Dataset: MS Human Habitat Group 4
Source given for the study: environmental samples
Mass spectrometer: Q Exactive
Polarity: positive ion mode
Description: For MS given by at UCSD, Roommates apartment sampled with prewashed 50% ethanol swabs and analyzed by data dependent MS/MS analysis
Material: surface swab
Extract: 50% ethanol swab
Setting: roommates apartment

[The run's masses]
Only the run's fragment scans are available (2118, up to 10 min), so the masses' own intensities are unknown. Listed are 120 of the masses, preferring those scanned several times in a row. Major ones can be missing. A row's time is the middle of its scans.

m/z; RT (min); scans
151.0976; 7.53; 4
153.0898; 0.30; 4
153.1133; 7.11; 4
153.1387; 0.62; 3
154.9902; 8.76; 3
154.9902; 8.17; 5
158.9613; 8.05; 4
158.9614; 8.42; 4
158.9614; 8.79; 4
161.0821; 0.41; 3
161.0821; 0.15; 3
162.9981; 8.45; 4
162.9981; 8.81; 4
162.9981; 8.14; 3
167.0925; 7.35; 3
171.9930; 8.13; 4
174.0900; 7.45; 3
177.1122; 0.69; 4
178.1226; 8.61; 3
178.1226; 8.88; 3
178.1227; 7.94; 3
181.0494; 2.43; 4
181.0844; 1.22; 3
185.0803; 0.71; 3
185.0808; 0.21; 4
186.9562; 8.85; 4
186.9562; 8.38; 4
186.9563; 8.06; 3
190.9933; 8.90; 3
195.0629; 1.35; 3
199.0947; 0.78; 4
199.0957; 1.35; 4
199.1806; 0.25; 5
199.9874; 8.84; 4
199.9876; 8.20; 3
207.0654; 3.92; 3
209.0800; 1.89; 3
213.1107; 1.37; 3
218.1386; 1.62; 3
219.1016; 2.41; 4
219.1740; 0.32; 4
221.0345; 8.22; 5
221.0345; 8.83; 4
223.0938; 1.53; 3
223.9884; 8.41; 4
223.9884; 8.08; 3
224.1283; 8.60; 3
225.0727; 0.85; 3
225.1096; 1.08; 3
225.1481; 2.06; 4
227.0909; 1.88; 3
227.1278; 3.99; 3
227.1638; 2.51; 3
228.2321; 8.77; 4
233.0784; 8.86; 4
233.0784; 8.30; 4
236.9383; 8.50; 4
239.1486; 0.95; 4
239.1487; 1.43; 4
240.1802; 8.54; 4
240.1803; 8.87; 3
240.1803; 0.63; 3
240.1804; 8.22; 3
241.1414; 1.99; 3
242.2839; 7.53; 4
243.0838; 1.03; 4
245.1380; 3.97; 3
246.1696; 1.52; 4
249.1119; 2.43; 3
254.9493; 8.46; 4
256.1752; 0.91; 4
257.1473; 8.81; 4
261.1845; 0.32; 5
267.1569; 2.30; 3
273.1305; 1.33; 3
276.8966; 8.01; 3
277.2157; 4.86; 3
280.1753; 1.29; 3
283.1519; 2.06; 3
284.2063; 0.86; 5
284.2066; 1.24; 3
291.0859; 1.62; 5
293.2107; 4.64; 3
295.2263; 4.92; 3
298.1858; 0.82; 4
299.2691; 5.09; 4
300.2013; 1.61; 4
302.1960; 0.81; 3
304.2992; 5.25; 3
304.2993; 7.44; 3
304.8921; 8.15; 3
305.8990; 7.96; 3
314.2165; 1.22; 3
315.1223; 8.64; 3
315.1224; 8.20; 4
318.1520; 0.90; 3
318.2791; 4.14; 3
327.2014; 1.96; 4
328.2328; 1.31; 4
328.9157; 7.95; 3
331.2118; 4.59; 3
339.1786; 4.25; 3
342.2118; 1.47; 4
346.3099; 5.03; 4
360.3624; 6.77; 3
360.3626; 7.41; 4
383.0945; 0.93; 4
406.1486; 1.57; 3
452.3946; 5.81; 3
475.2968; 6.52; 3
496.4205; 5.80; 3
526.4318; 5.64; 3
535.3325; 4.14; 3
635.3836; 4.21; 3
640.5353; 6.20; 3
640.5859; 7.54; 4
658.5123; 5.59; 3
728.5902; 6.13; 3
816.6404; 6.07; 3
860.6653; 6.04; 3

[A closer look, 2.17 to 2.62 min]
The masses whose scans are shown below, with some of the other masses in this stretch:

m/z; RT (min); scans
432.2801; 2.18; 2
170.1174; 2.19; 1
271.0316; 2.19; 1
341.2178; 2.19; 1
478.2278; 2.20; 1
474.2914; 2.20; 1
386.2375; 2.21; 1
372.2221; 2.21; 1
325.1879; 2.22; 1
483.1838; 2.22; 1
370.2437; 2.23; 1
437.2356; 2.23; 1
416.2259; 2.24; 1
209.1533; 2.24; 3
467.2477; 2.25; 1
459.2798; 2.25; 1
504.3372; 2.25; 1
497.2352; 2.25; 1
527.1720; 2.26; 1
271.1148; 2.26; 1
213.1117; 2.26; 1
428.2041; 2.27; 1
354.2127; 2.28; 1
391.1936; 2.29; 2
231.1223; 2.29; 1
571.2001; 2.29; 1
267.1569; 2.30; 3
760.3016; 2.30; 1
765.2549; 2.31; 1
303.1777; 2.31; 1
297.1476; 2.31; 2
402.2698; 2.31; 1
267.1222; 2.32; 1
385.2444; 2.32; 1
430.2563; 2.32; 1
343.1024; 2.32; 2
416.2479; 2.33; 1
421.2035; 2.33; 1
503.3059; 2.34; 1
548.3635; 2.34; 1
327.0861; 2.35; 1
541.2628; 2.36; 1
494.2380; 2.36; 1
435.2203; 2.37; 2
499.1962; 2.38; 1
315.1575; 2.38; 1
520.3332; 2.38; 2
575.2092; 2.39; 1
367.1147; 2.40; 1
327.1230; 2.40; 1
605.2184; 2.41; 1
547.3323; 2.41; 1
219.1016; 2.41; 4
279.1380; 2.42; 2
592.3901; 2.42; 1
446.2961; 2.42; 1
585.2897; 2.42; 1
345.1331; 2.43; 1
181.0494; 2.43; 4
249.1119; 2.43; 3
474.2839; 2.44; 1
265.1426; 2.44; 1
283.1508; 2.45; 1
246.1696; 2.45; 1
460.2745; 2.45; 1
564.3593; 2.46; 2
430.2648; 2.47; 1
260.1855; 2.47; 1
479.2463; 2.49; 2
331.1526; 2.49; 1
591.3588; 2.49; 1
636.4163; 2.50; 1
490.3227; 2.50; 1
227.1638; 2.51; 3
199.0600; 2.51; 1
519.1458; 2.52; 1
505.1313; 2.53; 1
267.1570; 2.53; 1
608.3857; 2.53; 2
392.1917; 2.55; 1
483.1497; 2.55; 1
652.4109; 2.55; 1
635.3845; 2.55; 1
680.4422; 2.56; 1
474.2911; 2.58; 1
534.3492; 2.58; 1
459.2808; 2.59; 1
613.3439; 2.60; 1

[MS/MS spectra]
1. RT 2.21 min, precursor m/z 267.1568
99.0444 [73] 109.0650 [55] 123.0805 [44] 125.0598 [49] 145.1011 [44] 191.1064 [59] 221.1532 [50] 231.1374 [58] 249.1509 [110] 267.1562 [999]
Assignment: C13H24NaO4+; most likely C13H24O4 as [M+Na]+. No structure assigned. This scan alone may not settle the call.
Fragment ions:
- 99.0444 = C5H7O2+ loss of C8H17NaO2
- 109.0650 = C7H9O+
- 123.0805 = C8H11O+
- 125.0598 = C7H9O2+
- 145.1011 = C11H13+
- 267.1562 = C13H24NaO4+ precursor

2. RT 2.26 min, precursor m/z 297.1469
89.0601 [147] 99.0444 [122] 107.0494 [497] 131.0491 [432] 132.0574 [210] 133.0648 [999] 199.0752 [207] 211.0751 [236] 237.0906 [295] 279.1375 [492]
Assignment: Ion formula probably C19H21O3+. This scan alone may not settle the call.
Structure candidates for C19H20O3 [M+H]+, most likely first:
- 0.07 acerogenin C, O=C1CCCCc2ccc(O)c(c2)Oc2ccc(cc2)CC1
- 0.04 Acerogenin L, O=C1CCCCc2ccc(cc2)Oc2cc(ccc2O)CC1
- 0.89 something else
Fragment ions:
- 99.0444 = C5H7O2+ loss of C14H14O
- 107.0494 = C7H7O+ loss of C12H14O2
- 131.0491 = C9H7O+ loss of C10H14O2
- 132.0574 = C9H8O+•
- 133.0648 = C9H9O+ loss of C10H12O2
- 199.0752 = C13H11O2+ loss of C6H10O
- 211.0751 = C14H11O2+ loss of C5H10O
- 237.0906 = C16H13O2+ loss of C3H8O
- 279.1375 = C19H19O2+ loss of H2O

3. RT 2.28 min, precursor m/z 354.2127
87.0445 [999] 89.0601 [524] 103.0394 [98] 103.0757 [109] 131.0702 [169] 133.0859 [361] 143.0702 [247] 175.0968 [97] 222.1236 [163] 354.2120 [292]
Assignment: Ion formula probably C15H32NO8+. Another ion of the same compound would help confirm this.
Fragment ions:
- 87.0445 = C4H7O2+
- 89.0601 = C4H9O2+
- 103.0394 = C4H7O3+
- 103.0757 = C5H11O2+
- 131.0702 = C6H11O3+
- 143.0702 = C7H11O3+
- 175.0968 = C8H15O4+ loss of C7H17NO4
- 354.2120 = C15H32NO8+ precursor

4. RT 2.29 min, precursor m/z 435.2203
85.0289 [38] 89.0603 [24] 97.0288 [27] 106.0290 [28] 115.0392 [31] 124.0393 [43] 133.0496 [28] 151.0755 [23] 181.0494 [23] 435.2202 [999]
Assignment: Small ions: 115.0392 C5H7O3+, 97.0288 C5H5O2+, 89.0603 C4H9O2+, 85.0289 C4H5O2+. No formula scored well. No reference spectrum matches.

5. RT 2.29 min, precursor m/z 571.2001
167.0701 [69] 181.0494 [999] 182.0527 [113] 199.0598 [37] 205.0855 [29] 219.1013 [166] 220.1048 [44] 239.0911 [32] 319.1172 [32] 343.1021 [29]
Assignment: C26H35O14+; most likely C26H34O14 as [M+H]+. No structure assigned.
Fragment ions:
- 167.0701 = C9H11O3+
- 181.0494 = C9H9O4+
- 219.1013 = C13H15O3+

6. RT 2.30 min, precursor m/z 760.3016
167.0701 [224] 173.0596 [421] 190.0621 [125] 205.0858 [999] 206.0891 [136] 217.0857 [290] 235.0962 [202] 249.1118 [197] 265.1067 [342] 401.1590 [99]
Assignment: Eleutheroside E, C34H46O18, [M+NH4]+, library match (level 2). SMILES COc1cc(C2OCC3C(c4cc(OC)c(OC5OC(CO)C(O)C(O)C5O)c(OC)c4)OCC23)cc(OC)c1OC1OC(CO)C(O)C(O)C1O Isomers are not excluded. Belongs to Lignan glycosides.
Fragment ions:
- 167.0701 = C9H11O3+
- 173.0596 = C11H9O2+
- 190.0621 = C11H10O3+•
- 205.0858 = C12H13O3+
- 217.0857 = C13H13O3+
- 235.0962 = C13H15O4+
- 265.1067 = C14H17O5+
- 401.1590 = C22H25O7+

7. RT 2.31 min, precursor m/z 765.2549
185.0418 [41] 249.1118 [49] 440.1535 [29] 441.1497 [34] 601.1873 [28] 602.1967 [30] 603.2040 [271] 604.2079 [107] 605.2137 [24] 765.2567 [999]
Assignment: Appears at about the same time as scan 6, and together they fit one molecule, C34H46O18, as [M+NH4]+ there and [M+Na]+ here. [M+Na]+ of C34H46O18; probably Eleutheroside E, COc1cc(C2OCC3C(c4cc(OC)c(OC5OC(CO)C(O)C(O)C5O)c(OC)c4)OCC23)cc(OC)c1OC1OC(CO)C(O)C(O)C1O or a near isomer. Likely class: Lignan glycosides.
Fragment ions:
- 185.0418 = C6H10NaO5+
- 249.1118 = C14H17O4+
- 440.1535 = C17H28O13+•
- 601.1873 = C28H34NaO13+ loss of C6H12O5
- 602.1967 = C28H35NaO13+•
- 603.2040 = C28H36NaO13+ loss of C6H10O5
- 765.2567 = C34H46NaO18+ precursor

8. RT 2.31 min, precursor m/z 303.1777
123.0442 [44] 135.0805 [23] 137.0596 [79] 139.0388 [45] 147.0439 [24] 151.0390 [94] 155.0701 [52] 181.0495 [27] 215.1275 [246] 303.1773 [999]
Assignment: Ion formula probably C11H23N6O4+. This scan alone may not settle the call.
Fragment ions:
- 123.0442 = C7H7O2+ loss of C4H16N6O2
- 139.0388 = C7H7O3+ loss of C4H16N6O
- 303.1773 = C11H23N6O4+ precursor

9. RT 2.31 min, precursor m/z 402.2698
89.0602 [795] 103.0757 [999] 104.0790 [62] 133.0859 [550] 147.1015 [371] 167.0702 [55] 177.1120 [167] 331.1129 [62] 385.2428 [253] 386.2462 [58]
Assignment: Likely COCCOCCOCCOCCOCCOCCOCCOCCO (C17H36O9, [M+NH4]+). Likely class: Organooxygen compounds.
Structure candidates for C17H36O9 [M+NH4]+, most likely first:
- 0.77 COCCOCCOCCOCCOCCOCCOCCOCCO
- 0.23 something else
Fragment ions:
- 89.0602 = C4H9O2+
- 103.0757 = C5H11O2+ (piece *CCOCCOC)
- 147.1015 = C7H15O3+ (piece *CCOCCOCCOC)
- 167.0702 = C9H11O3+
- 177.1120 = C8H17O4+
- 385.2428 = C17H37O9+ loss of NH3

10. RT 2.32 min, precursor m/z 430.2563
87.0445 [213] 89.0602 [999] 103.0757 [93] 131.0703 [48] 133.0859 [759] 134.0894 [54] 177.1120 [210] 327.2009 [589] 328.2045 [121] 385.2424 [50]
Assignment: Small ions: 103.0757 C5H11O2+, 89.0602 C4H9O2+, 87.0445 C4H7O2+. Tentative formulas, best first: C18H41NO8P+ 0.15. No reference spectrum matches.

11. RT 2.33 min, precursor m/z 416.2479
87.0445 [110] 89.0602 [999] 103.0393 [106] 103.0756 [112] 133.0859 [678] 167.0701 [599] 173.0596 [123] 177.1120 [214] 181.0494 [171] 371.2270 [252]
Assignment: C17H38NO10+; most likely C17H34O10 as [M+NH4]+. No structure assigned.
Structure candidates for C17H34O10 [M+NH4]+, most likely first:
- 0.17 O=C(O)CCOCCOCCOCCOCCOCCOCCOCCO
- 0.08 O=COCCOCCOCCOCCOCCOCCOCCOCCO (in silico)
- 0.75 something else
Fragment ions:
- 87.0445 = C4H7O2+
- 89.0602 = C4H9O2+
- 103.0393 = C4H7O3+
- 103.0756 = C5H11O2+
- 167.0701 = C9H11O3+
- 173.0596 = C11H9O2+
- 177.1120 = C8H17O4+
- 181.0494 = C9H9O4+
- 371.2270 = C16H35O9+ loss of CH3NO

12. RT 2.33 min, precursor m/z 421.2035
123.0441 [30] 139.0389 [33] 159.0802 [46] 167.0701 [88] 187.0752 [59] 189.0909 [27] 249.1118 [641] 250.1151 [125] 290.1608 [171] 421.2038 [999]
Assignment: Elutes with scan 11, and together they fit one molecule, C17H34O10, as [M+NH4]+ there and [M+Na]+ here. The ion is then C17H34NaO10+.
Fragment ions:
- 123.0441 = C7H7O2+
- 139.0389 = C7H7O3+
- 159.0802 = C11H11O+
- 167.0701 = C9H11O3+
- 187.0752 = C12H11O2+
- 189.0909 = C12H13O2+
- 249.1118 = C14H17O4+
- 421.2038 = C17H34NaO10+ precursor

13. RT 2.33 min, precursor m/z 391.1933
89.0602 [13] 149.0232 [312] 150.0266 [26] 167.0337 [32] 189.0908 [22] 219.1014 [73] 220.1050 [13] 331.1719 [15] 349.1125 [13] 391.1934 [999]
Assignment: C16H32NaO9+; most likely C16H32O9 as [M+Na]+. No structure assigned. Another ion of the same compound would help confirm this.
Fragment ions:
- 89.0602 = C4H9O2+
- 149.0232 = C8H5O3+
- 167.0337 = C8H7O4+
- 189.0908 = C12H13O2+
- 219.1014 = C13H15O3+
- 331.1719 = C14H28NaO7+ loss of C2H4O2
- 391.1934 = C16H32NaO9+ precursor

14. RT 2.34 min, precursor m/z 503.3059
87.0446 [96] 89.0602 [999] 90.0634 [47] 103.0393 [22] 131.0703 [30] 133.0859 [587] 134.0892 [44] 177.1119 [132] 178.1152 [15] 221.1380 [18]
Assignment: [M+H]+, C22H46O12, OCCOCCOCCOCCOCCOCCOCCOCCOCCOCCOCCO, undecaethylene glycol [level 2] No standard was run, so an isomer is possible. Class: Organooxygen compounds.
Fragment ions:
- 87.0446 = C4H7O2+
- 89.0602 = C4H9O2+ (piece *CCOCCO)
- 131.0703 = C6H11O3+
- 177.1119 = C8H17O4+ (piece *CCOCCOCCOCCO)
- 221.1380 = C10H21O5+ (piece *CCOCCOCCOCCOCCO)

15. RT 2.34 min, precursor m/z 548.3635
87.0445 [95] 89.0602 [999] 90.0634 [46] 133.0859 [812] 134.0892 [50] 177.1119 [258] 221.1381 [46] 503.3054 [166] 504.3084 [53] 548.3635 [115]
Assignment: C24H54NO12+; most likely C24H50O12 as [M+NH4]+. No structure assigned. Likely class: Organooxygen compounds.
Structure candidates for C24H50O12 [M+NH4]+, most likely first:
- 0.13 CCOCCOCCOCCOCCOCCOCCOCCOCCOCCOCCOCCO (in silico)
- 0.87 something else
Fragment ions:
- 87.0445 = C4H7O2+
- 89.0602 = C4H9O2+
- 177.1119 = C8H17O4+
- 221.1381 = C10H21O5+
- 503.3054 = C22H47O12+ loss of C2H7N
- 548.3635 = C24H54NO12+ precursor

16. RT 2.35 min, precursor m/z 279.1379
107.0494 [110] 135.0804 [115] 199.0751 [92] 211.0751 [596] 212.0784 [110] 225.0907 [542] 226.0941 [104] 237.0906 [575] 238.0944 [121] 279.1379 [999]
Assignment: Ion formula C19H19O2+; adduct and structure open.
Fragment ions:
- 107.0494 = C7H7O+ loss of C12H12O
- 135.0804 = C9H11O+ loss of C10H8O
- 199.0751 = C13H11O2+ loss of C6H8
- 211.0751 = C14H11O2+ loss of C5H8
- 225.0907 = C15H13O2+ loss of C4H6
- 237.0906 = C16H13O2+ loss of C3H6
- 279.1379 = C19H19O2+ precursor

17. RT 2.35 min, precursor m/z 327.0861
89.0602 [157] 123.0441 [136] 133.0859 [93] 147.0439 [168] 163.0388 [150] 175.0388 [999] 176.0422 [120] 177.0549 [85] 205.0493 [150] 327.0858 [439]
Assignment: Ion formula C18H15O6+; adduct and structure open. Likely class: Flavonoids.
Fragment ions:
- 123.0441 = C7H7O2+
- 147.0439 = C9H7O2+ loss of C9H8O4
- 163.0388 = C9H7O3+ loss of C9H8O3
- 175.0388 = C10H7O3+ loss of C8H8O3
- 177.0549 = C10H9O3+ loss of C8H6O3
- 205.0493 = C11H9O4+ loss of C7H6O2
- 327.0858 = C18H15O6+ precursor

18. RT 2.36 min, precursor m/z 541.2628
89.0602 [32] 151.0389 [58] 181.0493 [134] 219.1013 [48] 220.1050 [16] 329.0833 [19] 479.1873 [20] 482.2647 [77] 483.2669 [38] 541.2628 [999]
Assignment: Appears at about the same time as scan 14, and the two masses fit one molecule, C22H46O12, as [M+H]+ there and [M+K]+ here. Without that clue: Small ions: 89.0602 C4H9O2+. No formula scored well. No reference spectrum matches.

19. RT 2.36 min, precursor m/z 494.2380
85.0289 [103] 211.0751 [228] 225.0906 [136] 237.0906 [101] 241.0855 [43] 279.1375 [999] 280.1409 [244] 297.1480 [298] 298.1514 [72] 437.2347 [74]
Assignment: C25H36NO9+; most likely C25H32O9 as [M+NH4]+. No structure assigned.

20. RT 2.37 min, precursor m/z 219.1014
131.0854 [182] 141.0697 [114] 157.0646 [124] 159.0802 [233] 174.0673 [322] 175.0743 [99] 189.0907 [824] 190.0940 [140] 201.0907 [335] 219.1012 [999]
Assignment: Ion formula C13H15O3+; adduct and structure open.
Fragment ions:
- 131.0854 = C10H11+ loss of C3H4O3
- 141.0697 = C11H9+ loss of C2H6O3
- 157.0646 = C11H9O+ loss of C2H6O2
- 159.0802 = C11H11O+ loss of C2H4O2
- 174.0673 = C11H10O2+•
- 189.0907 = C12H13O2+ loss of CH2O
- 201.0907 = C13H13O2+ loss of H2O
- 219.1012 = C13H15O3+ precursor

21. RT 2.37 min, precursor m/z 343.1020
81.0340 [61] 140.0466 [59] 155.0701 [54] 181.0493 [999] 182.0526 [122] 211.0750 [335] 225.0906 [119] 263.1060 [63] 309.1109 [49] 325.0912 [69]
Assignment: [M+H-H2O]+ of C15H20O10; a weak lead is COc1cc(C(=O)OCC2OC(O)C(O)C(O)C2O)cc(OC)c1O or something close to it.
Structure candidates for C15H20O10 [M+H-H2O]+, most likely first:
- 0.38 COc1cc(C(=O)OCC2OC(O)C(O)C(O)C2O)cc(OC)c1O
- 0.06 Benzoic acid + 1O, 2MeO, O-Hex, COc1cc(C(=O)OC2OC(CO)C(O)C(O)C2O)cc(OC)c1O
- 0.56 something else
Fragment ions:
- 81.0340 = C5H5O+
- 155.0701 = C8H11O3+ loss of C7H8O6
- 181.0493 = C9H9O4+ loss of C6H10O5
- 211.0750 = C14H11O2+
- 325.0912 = C15H17O8+ loss of H2O

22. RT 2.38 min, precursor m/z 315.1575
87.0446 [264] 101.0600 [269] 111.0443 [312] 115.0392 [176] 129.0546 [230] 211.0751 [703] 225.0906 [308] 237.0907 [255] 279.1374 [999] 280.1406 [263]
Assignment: C19H23O4+; most likely C19H22O4 as [M+H]+. No structure assigned.
Structure candidates for C19H22O4 [M+H]+, most likely first:
- 0.31 Oc1ccc2cc1Oc1ccc(cc1)CCC(O)CC(O)CC2
- 0.04 Oc1ccc2cc1Oc1ccc(cc1)CCCCC(O)C(O)C2 (in silico)
- 0.04 Oc1ccc2cc1Oc1ccc(cc1)C(O)CCCC(O)CC2
- 0.03 Oc1ccc2cc1Oc1ccc(cc1)C(O)CC(O)CCCC2
- 0.58 something else
Fragment ions:
- 87.0446 = C4H7O2+
- 101.0600 = C5H9O2+
- 111.0443 = C6H7O2+
- 115.0392 = C5H7O3+
- 129.0546 = C6H9O3+ loss of C13H14O
- 211.0751 = C14H11O2+ loss of C5H12O2
- 225.0906 = C15H13O2+ loss of C4H10O2
- 237.0907 = C16H13O2+
- 279.1374 = C19H19O2+ loss of 2 H2O

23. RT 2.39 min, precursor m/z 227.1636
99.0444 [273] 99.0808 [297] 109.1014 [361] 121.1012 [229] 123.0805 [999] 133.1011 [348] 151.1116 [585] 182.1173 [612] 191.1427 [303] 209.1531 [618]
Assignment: C13H23O3+; most likely C13H22O3 as [M+H]+. No structure assigned.
Fragment ions:
- 99.0444 = C5H7O2+ loss of C8H16O
- 99.0808 = C6H11O+ loss of C7H12O2
- 109.1014 = C8H13+ loss of C5H10O3
- 121.1012 = C9H13+ loss of C4H10O3
- 123.0805 = C8H11O+ loss of C5H12O2
- 151.1116 = C10H15O+ loss of C3H8O2
- 191.1427 = C13H19O+ loss of 2 H2O
- 209.1531 = C13H21O2+ loss of H2O

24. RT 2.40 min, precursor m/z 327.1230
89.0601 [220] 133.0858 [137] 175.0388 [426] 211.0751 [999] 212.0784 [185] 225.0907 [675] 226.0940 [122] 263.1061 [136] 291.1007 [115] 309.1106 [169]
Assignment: Ion formula C19H19O5+; adduct and structure open.
Fragment ions:
- 175.0388 = C10H7O3+ loss of C9H12O2
- 211.0751 = C14H11O2+ loss of C5H8O3
- 225.0907 = C15H13O2+ loss of C4H6O3
- 263.1061 = C18H15O2+ loss of CH2O2 + H2O
- 291.1007 = C19H15O3+ loss of 2 H2O

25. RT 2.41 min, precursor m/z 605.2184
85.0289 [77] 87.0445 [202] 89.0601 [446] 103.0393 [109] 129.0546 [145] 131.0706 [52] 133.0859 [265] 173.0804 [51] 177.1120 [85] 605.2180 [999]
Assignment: [M+Na]+ of C28H38O13; a weak lead is Lyoniresinol 9'-glucoside, COc1cc(C2c3c(cc(OC)c(O)c3OC)CC(CO)C2COC2OC(CO)C(O)C(O)C2O)cc(OC)c1O or something close to it. This scan alone may not settle the call.
Fragment ions:
- 85.0289 = C4H5O2+
- 87.0445 = C4H7O2+
- 89.0601 = C4H9O2+
- 103.0393 = C4H7O3+
- 129.0546 = C6H9O3+
- 131.0706 = C6H11O3+
- 173.0804 = C8H13O4+
- 177.1120 = C8H17O4+
- 605.2180 = C28H38NaO13+ precursor

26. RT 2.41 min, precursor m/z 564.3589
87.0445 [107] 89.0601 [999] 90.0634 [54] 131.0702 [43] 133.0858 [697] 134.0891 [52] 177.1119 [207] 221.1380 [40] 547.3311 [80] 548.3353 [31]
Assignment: Putatively dodecaethylene glycol (C24H50O13, [M+NH4]+): OCCOCCOCCOCCOCCOCCOCCOCCOCCOCCOCCOCCO. Class: Organic oxygen compounds / Organooxygen compounds.
Fragment ions:
- 87.0445 = C4H7O2+
- 89.0601 = C4H9O2+ (piece *CCOCCO)
- 131.0702 = C6H11O3+
- 177.1119 = C8H17O4+ (piece *CCOCCOCCOCCO)
- 221.1380 = C10H21O5+ (piece *CCOCCOCCOCCOCCO)
- 547.3311 = C24H51O13+ loss of NH3

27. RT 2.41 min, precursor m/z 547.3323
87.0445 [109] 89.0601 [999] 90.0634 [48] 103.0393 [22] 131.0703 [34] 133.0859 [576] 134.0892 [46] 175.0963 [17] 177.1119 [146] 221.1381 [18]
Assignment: Comes out with scan 26, and the two masses fit one molecule, C24H50O13, as [M+NH4]+ there and [M+H]+ here. Likely dodecaethylene glycol, OCCOCCOCCOCCOCCOCCOCCOCCOCCOCCOCCOCCO (C24H50O13, [M+H]+). Likely class: Organooxygen compounds.
Structure candidates for C24H50O13 [M+H]+, most likely first:
- 0.84 dodecaethylene glycol, OCCOCCOCCOCCOCCOCCOCCOCCOCCOCCOCCOCCO
- 0.16 something else
Fragment ions:
- 87.0445 = C4H7O2+
- 89.0601 = C4H9O2+ (piece *CCOCCO)
- 177.1119 = C8H17O4+ (piece *CCOCCOCCOCCO)

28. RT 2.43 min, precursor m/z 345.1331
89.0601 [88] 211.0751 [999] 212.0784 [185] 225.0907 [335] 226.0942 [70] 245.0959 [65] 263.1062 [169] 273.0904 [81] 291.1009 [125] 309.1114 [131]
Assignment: C19H21O6+; most likely C19H20O6 as [M+H]+. No structure assigned.
Structure candidates for C19H20O6 [M+H]+, most likely first:
- 0.13 carpinontriol B, O=C1CCc2ccc(O)c(c2)-c2cc(ccc2O)CC(O)C(O)C1O
- 0.11 Carpinontriol A, O=C1CC(O)C(O)Cc2ccc(O)c(c2)-c2cc(ccc2O)CC1O
- 0.04 O=C1CC(O)Cc2ccc(O)c(c2)-c2cc(ccc2O)CC(O)C1O
- 0.72 something else
Fragment ions:
- 89.0601 = C4H9O2+
- 211.0751 = C14H11O2+ loss of C5H10O4
- 225.0907 = C15H13O2+ loss of C4H8O4
- 245.0959 = C18H13O+
- 263.1062 = C18H15O2+
- 273.0904 = C19H13O2+
- 291.1009 = C19H15O3+ loss of 3 H2O
- 309.1114 = C19H17O4+ loss of 2 H2O

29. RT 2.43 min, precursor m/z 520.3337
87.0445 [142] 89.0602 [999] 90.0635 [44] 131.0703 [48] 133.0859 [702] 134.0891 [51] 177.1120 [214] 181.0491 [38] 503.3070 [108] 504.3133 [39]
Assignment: Comes out with scan 14, and the two masses fit one molecule, C22H46O12, as [M+H]+ there and [M+NH4]+ here. Putatively undecaethylene glycol (C22H46O12, [M+NH4]+): OCCOCCOCCOCCOCCOCCOCCOCCOCCOCCOCCO. (Organic oxygen compounds > Organooxygen compounds).
Fragment ions:
- 87.0445 = C4H7O2+
- 89.0602 = C4H9O2+ (piece *CCOCCO)
- 131.0703 = C6H11O3+
- 177.1120 = C8H17O4+ (piece *CCOCCOCCOCCO)
- 503.3070 = C22H47O12+ loss of NH3

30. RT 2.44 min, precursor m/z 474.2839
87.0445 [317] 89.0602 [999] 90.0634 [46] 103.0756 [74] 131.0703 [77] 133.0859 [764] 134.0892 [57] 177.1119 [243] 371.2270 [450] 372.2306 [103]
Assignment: Small ions: 103.0756 C5H11O2+, 89.0602 C4H9O2+, 87.0445 C4H7O2+. No formula scored well. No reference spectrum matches.

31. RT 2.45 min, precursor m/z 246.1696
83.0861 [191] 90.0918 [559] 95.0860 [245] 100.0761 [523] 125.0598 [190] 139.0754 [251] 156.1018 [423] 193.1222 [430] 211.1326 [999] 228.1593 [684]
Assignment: Ion formula C12H24NO4+; adduct and structure open.
Fragment ions:
- 83.0861 = C6H11+ loss of C6H13NO4
- 90.0918 = C4H12NO+ loss of C8H12O3
- 95.0860 = C7H11+ loss of C5H13NO4
- 100.0761 = C5H10NO+ loss of C7H14O3
- 125.0598 = C7H9O2+
- 156.1018 = C8H14NO2+ loss of C4H10O2
- 193.1222 = C12H17O2+ loss of 2 H2O + NH3
- 211.1326 = C12H19O3+ loss of H2O + NH3
- 228.1593 = C12H22NO3+ loss of H2O

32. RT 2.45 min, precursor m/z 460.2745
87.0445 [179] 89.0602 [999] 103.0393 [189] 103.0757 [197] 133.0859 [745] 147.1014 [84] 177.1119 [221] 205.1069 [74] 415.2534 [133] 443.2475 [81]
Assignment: C19H42NO11+; most likely C19H38O11 as [M+NH4]+. No structure assigned. Likely class: Carboxylic acids and derivatives.
Structure candidates for C19H38O11 [M+NH4]+, most likely first:
- 0.11 O=C(O)CCOCCOCCOCCOCCOCCOCCOCCOCCO
- 0.09 COC(=O)COCCOCCOCCOCCOCCOCCOCCOCCO
- 0.80 something else
Fragment ions:
- 87.0445 = C4H7O2+
- 89.0602 = C4H9O2+
- 103.0393 = C4H7O3+
- 103.0757 = C5H11O2+
- 147.1014 = C7H15O3+
- 177.1119 = C8H17O4+
- 205.1069 = C9H17O5+
- 415.2534 = C18H39O10+ loss of CH3NO
- 443.2475 = C19H39O11+ loss of NH3

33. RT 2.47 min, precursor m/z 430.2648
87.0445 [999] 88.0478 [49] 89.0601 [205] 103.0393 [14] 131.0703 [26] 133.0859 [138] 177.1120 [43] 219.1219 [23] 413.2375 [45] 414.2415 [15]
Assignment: C18H40NO10+; most likely C18H36O10 as [M+NH4]+. No structure assigned.
Structure candidates for C18H36O10 [M+NH4]+, most likely first:
- 0.19 CC(=O)OCCOCCOCCOCCOCCOCCOCCOCCO (in silico)
- 0.04 OCCOCCOCCOC=COCCOCCOCCOCCOCCO
- 0.77 something else
Fragment ions:
- 87.0445 = C4H7O2+
- 89.0601 = C4H9O2+
- 177.1120 = C8H17O4+
- 413.2375 = C18H37O10+ loss of NH3

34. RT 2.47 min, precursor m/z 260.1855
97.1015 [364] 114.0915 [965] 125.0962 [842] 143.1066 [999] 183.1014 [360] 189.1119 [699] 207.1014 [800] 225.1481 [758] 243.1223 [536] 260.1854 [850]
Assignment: Ion formula C13H26NO4+; adduct and structure open.
Fragment ions:
- 97.1015 = C7H13+ loss of C6H13NO4
- 125.0962 = C8H13O+ loss of C5H13NO3
- 143.1066 = C8H15O2+ loss of C5H11NO2
- 183.1014 = C10H15O3+
- 189.1119 = C9H17O4+ loss of C4H9N
- 225.1481 = C13H21O3+ loss of H2O + NH3
- 260.1854 = C13H26NO4+ precursor

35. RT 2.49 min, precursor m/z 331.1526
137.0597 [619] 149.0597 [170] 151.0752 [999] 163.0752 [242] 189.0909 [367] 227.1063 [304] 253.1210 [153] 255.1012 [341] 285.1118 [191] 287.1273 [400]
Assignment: C19H23O5+; most likely C19H22O5 as [M+H]+. No structure assigned.
Fragment ions:
- 137.0597 = C8H9O2+ loss of C11H14O3
- 149.0597 = C9H9O2+ loss of C10H14O3
- 151.0752 = C9H11O2+ loss of C10H12O3
- 163.0752 = C10H11O2+ loss of C9H12O3
- 189.0909 = C12H13O2+ loss of C7H10O3
- 227.1063 = C15H15O2+ loss of C4H8O3
- 255.1012 = C16H15O3+ loss of C3H8O2
- 285.1118 = C17H17O4+ loss of C2H6O
- 287.1273 = C17H19O4+ loss of C2H4O

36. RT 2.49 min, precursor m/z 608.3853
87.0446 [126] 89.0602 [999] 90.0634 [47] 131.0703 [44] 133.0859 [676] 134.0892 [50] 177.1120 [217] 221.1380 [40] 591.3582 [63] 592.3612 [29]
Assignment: Level 2: HO-PEG13-OH | C26H54O14 | [M+NH4]+ | OCCOCCOCCOCCOCCOCCOCCOCCOCCOCCOCCOCCOCCO Isomers are not excluded.
Fragment ions:
- 87.0446 = C4H7O2+
- 89.0602 = C4H9O2+ (piece *CCOCCO)
- 177.1120 = C8H17O4+ (piece *CCOCCOCCOCCO)
- 221.1380 = C10H21O5+ (piece *CCOCCOCCOCCOCCO)

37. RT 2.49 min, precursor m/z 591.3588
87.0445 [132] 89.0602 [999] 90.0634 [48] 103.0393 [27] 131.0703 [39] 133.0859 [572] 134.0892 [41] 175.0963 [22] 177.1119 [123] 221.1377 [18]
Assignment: Appears at about the same time as scan 36, and together they fit one molecule, C26H54O14, as [M+NH4]+ there and [M+H]+ here. Neutral formula C26H54O14 ([M+H]+); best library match HO-PEG13-OH, SMILES OCCOCCOCCOCCOCCOCCOCCOCCOCCOCCOCCOCCOCCO.
Fragment ions:
- 87.0445 = C4H7O2+
- 89.0602 = C4H9O2+ (piece *CCOCCO)
- 131.0703 = C6H11O3+
- 175.0963 = C8H15O4+
- 177.1119 = C8H17O4+ (piece *CCOCCOCCOCCO)
- 221.1377 = C10H21O5+ (piece *CCOCCOCCOCCOCCO)

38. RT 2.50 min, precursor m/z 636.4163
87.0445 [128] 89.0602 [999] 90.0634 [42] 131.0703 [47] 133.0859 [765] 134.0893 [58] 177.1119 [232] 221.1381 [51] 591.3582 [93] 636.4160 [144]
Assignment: C28H62NO14+; most likely C28H58O14 as [M+NH4]+. No structure assigned. Likely class: Organooxygen compounds.
Structure candidates for C28H58O14 [M+NH4]+, most likely first:
- 0.19 CCOCCOCCOCCOCCOCCOCCOCCOCCOCCOCCOCCOCCOCCO
- 0.13 OCCOCCOCCOCCOCCOCCOCCCCOCCOCCOCCOCCOCCOCCO (in silico)
- 0.68 something else
Fragment ions:
- 87.0445 = C4H7O2+
- 89.0602 = C4H9O2+
- 131.0703 = C6H11O3+
- 177.1119 = C8H17O4+
- 221.1381 = C10H21O5+
- 591.3582 = C26H55O14+ loss of C2H7N
- 636.4160 = C28H62NO14+ precursor

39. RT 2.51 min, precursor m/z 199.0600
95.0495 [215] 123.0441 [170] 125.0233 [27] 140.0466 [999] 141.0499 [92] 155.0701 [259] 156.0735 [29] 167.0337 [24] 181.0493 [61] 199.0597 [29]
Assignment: Putatively Syringic acid (C9H10O5, [M+H]+): COc1cc(C(=O)O)cc(OC)c1O No standard was run, so an isomer is possible. (Benzenoids > Benzene and substituted derivatives).
Fragment ions:
- 95.0495 = C6H7O+ loss of C3H4O4
- 123.0441 = C7H7O2+ loss of C2H4O3
- 125.0233 = C6H5O3+ loss of C3H6O2
- 140.0466 = C7H8O3+•
- 155.0701 = C8H11O3+ loss of CO2
- 167.0337 = C8H7O4+ loss of CH4O
- 181.0493 = C9H9O4+ loss of H2O
- 199.0597 = C9H11O5+ precursor

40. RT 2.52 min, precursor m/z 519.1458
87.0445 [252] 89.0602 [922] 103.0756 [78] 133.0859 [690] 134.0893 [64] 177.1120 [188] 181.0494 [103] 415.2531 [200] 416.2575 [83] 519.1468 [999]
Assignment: C23H28NaO12+; most likely C23H28O12 as [M+Na]+. No structure assigned. Likely class: Tannins.
Structure candidates for C23H28O12 [M+Na]+, most likely first:
- 0.18 COc1cc(CO)ccc1OC1OC(COC(=O)c2cc(OC)c(O)c(OC)c2)C(O)C(O)C1O
- 0.11 COc1cc(C(=O)OCC2OC(Oc3ccc(CCO)cc3O)C(O)C(O)C2O)cc(OC)c1O
- 0.04 COc1cc(C(=O)OCC2OC(Oc3cc(CCO)ccc3O)C(O)C(O)C2O)cc(OC)c1O
- 0.04 COc1cc(C(=O)OCC2OC(OCCc3ccc(O)c(O)c3)C(O)C(O)C2O)cc(OC)c1O
- 0.63 something else
Fragment ions:
- 87.0445 = C4H7O2+
- 89.0602 = C4H9O2+
- 103.0756 = C5H11O2+
- 177.1120 = C8H17O4+
- 181.0494 = C9H9O4+
- 519.1468 = C23H28NaO12+ precursor

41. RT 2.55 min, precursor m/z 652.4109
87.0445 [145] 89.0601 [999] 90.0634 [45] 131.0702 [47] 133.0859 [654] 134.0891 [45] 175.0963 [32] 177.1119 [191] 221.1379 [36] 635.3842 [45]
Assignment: Level 3: C28H58O15 | [M+NH4]+ | HO-PEG14-OH or isomer | OCCOCCOCCOCCOCCOCCOCCOCCOCCOCCOCCOCCOCCOCCO.
Fragment ions:
- 87.0445 = C4H7O2+
- 89.0601 = C4H9O2+
- 131.0702 = C6H11O3+
- 175.0963 = C8H15O4+
- 177.1119 = C8H17O4+
- 221.1379 = C10H21O5+

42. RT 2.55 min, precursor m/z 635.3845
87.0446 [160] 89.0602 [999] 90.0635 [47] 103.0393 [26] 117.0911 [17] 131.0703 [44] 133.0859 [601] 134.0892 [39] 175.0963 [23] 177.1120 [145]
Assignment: Appears at about the same time as scan 41, and together they fit one molecule, C28H58O15, as [M+NH4]+ there and [M+H]+ here. Likely HO-PEG14-OH, OCCOCCOCCOCCOCCOCCOCCOCCOCCOCCOCCOCCOCCOCCO (C28H58O15, [M+H]+). Likely class: Organooxygen compounds.
Structure candidates for C28H58O15 [M+H]+, most likely first:
- 0.83 HO-PEG14-OH, OCCOCCOCCOCCOCCOCCOCCOCCOCCOCCOCCOCCOCCOCCO
- 0.17 something else
Fragment ions:
- 87.0446 = C4H7O2+
- 89.0602 = C4H9O2+ (piece *CCOCCO)
- 131.0703 = C6H11O3+
- 177.1120 = C8H17O4+ (piece *CCOCCOCCOCCO)

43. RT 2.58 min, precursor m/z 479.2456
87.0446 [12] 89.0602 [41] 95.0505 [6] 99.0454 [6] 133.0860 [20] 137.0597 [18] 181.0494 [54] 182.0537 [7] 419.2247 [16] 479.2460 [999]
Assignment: C20H40NaO11+; most likely C20H40O11 as [M+Na]+. No structure assigned. Likely class: Organooxygen compounds. Another ion of the same compound would help confirm this.
Fragment ions:
- 87.0446 = C4H7O2+
- 89.0602 = C4H9O2+
- 137.0597 = C8H9O2+
- 181.0494 = C9H9O4+
- 419.2247 = C18H36NaO9+ loss of C2H4O2
- 479.2460 = C20H40NaO11+ precursor

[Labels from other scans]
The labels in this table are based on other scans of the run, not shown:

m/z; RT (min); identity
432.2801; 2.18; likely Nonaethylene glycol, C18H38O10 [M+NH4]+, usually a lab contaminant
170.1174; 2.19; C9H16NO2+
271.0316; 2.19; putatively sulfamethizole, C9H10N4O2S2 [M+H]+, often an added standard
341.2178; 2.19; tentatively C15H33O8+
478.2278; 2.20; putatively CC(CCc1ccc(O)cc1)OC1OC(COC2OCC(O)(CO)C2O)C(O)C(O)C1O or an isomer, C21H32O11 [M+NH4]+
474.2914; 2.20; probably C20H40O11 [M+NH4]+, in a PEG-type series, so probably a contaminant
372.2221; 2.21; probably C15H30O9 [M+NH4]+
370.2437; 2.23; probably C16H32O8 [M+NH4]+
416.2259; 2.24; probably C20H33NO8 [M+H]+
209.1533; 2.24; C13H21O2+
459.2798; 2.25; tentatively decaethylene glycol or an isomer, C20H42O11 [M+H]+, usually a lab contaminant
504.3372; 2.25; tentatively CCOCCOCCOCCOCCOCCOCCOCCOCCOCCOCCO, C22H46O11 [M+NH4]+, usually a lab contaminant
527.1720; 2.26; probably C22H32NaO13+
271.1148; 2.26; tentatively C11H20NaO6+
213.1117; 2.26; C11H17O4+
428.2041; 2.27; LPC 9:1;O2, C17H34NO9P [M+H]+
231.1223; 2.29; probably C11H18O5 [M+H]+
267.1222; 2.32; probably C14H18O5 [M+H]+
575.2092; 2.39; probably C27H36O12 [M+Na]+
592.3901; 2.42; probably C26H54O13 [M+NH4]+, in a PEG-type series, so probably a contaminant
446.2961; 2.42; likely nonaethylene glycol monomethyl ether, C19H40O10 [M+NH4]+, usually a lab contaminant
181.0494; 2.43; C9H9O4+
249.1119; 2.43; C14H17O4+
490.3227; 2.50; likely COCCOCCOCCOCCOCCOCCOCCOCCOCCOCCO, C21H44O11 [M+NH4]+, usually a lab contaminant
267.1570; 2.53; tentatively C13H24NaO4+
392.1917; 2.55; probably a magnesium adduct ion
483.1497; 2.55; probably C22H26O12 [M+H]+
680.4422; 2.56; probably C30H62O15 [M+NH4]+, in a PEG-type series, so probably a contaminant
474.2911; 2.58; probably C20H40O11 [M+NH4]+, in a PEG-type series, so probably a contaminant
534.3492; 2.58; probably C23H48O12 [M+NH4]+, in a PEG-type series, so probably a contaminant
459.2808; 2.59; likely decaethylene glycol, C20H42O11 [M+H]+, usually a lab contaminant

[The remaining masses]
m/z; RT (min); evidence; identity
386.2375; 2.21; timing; probably [M+NH4]+ of the molecule that gives 391.1936 (C16H32O9)
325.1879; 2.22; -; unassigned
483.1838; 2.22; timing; probably [M+Na]+ of the molecule that gives 478.2278 (C21H32O11)
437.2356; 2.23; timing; probably [M+Na]+ of the molecule that gives 432.2801 (likely Nonaethylene glycol), usually a lab contaminant
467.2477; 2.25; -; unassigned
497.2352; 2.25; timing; probably [M+K]+ of the molecule that gives 459.2798 (tentatively decaethylene glycol or an isomer), usually a lab contaminant
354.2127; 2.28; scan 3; tentatively C15H32NO8+
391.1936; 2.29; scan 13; probably C16H32O9 [M+Na]+
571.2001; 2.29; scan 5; probably C26H34O14 [M+H]+
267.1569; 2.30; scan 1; probably C13H24O4 [M+Na]+
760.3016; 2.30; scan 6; putatively Eleutheroside E or an isomer, C34H46O18 [M+NH4]+
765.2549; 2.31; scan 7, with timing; probably [M+Na]+ of the molecule that gives 760.3016 (putatively Eleutheroside E or an isomer)
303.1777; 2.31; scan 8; tentatively C11H23N6O4+
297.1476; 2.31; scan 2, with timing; probably [M+H-H2O]+ of the molecule that gives 315.1575 (C19H22O4)
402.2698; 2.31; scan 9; likely COCCOCCOCCOCCOCCOCCOCCOCCO, C17H36O9 [M+NH4]+, usually a lab contaminant
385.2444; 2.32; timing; probably [M+H]+ of the molecule that gives 402.2698 (likely COCCOCCOCCOCCOCCOCCOCCOCCO), usually a lab contaminant
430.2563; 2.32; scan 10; unassigned
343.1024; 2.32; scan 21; tentatively COc1cc(C(=O)OCC2OC(O)C(O)C(O)C2O)cc(OC)c1O or an isomer, C15H20O10 [M+H-H2O]+
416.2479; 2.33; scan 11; probably C17H34O10 [M+NH4]+
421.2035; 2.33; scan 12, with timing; probably [M+Na]+ of the molecule that gives 416.2479 (C17H34O10)
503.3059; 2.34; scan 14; putatively undecaethylene glycol, C22H46O12 [M+H]+, usually a lab contaminant
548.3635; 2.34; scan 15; probably C24H50O12 [M+NH4]+, in a PEG-type series, so probably a contaminant
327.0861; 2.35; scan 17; C18H15O6+
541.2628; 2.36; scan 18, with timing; probably [M+K]+ of the molecule that gives 503.3059 (putatively undecaethylene glycol), usually a lab contaminant
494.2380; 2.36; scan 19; probably C25H32O9 [M+NH4]+
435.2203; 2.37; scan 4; unassigned
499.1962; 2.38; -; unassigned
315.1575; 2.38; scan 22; probably C19H22O4 [M+H]+
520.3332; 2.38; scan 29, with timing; probably [M+NH4]+ of the molecule that gives 503.3059 (putatively undecaethylene glycol), usually a lab contaminant
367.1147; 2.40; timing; probably [M+Na]+ of the molecule that gives 345.1331 (C19H20O6)
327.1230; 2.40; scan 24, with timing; probably [M+H-H2O]+ of the molecule that gives 345.1331 (C19H20O6)
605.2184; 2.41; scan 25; tentatively Lyoniresinol 9'-glucoside or an isomer, C28H38O13 [M+Na]+
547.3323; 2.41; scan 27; likely dodecaethylene glycol, C24H50O13 [M+H]+, usually a lab contaminant
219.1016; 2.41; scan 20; C13H15O3+
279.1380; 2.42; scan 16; C19H19O2+
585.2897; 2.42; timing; probably [M+K]+ of the molecule that gives 547.3323 (likely dodecaethylene glycol), usually a lab contaminant
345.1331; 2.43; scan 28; probably C19H20O6 [M+H]+
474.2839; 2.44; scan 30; unassigned
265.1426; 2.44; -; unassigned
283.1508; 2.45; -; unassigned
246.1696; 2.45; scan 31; C12H24NO4+
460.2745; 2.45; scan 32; probably C19H38O11 [M+NH4]+
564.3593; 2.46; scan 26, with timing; probably [M+NH4]+ of the molecule that gives 547.3323 (likely dodecaethylene glycol), usually a lab contaminant
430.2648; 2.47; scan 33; probably C18H36O10 [M+NH4]+, in a PEG-type series, so probably a contaminant
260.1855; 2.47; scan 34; C13H26NO4+
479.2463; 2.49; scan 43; probably C20H40O11 [M+Na]+
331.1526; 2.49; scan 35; probably C19H22O5 [M+H]+
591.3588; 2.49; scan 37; putatively HO-PEG13-OH, C26H54O14 [M+H]+, usually a lab contaminant
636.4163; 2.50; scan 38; probably C28H58O14 [M+NH4]+, in a PEG-type series, so probably a contaminant
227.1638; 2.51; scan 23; probably C13H22O3 [M+H]+
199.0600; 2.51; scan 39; putatively Syringic acid, C9H10O5 [M+H]+
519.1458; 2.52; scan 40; probably C23H28O12 [M+Na]+
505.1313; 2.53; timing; probably [M+Na]+ of the molecule that gives 483.1497 (C22H26O12)
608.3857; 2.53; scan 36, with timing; probably [M+NH4]+ of the molecule that gives 591.3588 (putatively HO-PEG13-OH), usually a lab contaminant
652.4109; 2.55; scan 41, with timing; probably [M+NH4]+ of the molecule that gives 635.3845 (likely HO-PEG14-OH), usually a lab contaminant
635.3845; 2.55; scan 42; likely HO-PEG14-OH, C28H58O15 [M+H]+, usually a lab contaminant
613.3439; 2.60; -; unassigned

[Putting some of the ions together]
- At 2.18 min, 2 masses probably come from one molecule, likely Nonaethylene glycol (C18H38O10), usually a lab contaminant: 432.2801 [M+NH4]+ and 437.2356 [M+Na]+.
- At 2.20 min, 2 masses probably come from one molecule, putatively CC(CCc1ccc(O)cc1)OC1OC(COC2OCC(O)(CO)C2O)C(O)C(O)C1O or an isomer (C21H32O11): 478.2278 [M+NH4]+ and 483.1838 [M+Na]+.
- At 2.25 min, 2 masses probably come from one molecule, tentatively decaethylene glycol or an isomer (C20H42O11), usually a lab contaminant: 459.2798 [M+H]+ and 497.2352 [M+K]+.
- At 2.29 min, 2 masses probably come from one molecule, C16H32O9: 391.1936 [M+Na]+ and 386.2375 [M+NH4]+.
- At 2.30 min, 2 masses probably come from one molecule, putatively Eleutheroside E or an isomer (C34H46O18): 760.3016 [M+NH4]+ and 765.2549 [M+Na]+.
- At 2.31 min, 2 masses probably come from one molecule, likely COCCOCCOCCOCCOCCOCCOCCOCCO (C17H36O9), usually a lab contaminant: 402.2698 [M+NH4]+ and 385.2444 [M+H]+.
- At 2.33 min, 2 masses probably come from one molecule, C17H34O10: 416.2479 [M+NH4]+ and 421.2035 [M+Na]+.
- At 2.34 min, 3 masses probably come from one molecule, putatively undecaethylene glycol (C22H46O12), usually a lab contaminant: 503.3059 [M+H]+, 520.3332 [M+NH4]+ and 541.2628 [M+K]+.
- At 2.38 min, 2 masses probably come from one molecule, C19H22O4: 315.1575 [M+H]+ and 297.1476 [M+H-H2O]+.
- At 2.41 min, 3 masses probably come from one molecule, likely dodecaethylene glycol (C24H50O13), usually a lab contaminant: 547.3323 [M+H]+, 564.3593 [M+NH4]+ and 585.2897 [M+K]+.
- At 2.43 min, 3 masses probably come from one molecule, C19H20O6: 345.1331 [M+H]+, 367.1147 [M+Na]+ and 327.1230 [M+H-H2O]+.
- At 2.49 min, 2 masses probably come from one molecule, putatively HO-PEG13-OH (C26H54O14), usually a lab contaminant: 591.3588 [M+H]+ and 608.3857 [M+NH4]+.
- At 2.55 min, 2 masses probably come from one molecule, C22H26O12: 483.1497 [M+H]+ and 505.1313 [M+Na]+.
- At 2.55 min, 2 masses probably come from one molecule, likely HO-PEG14-OH (C28H58O15), usually a lab contaminant: 635.3845 [M+H]+ and 652.4109 [M+NH4]+.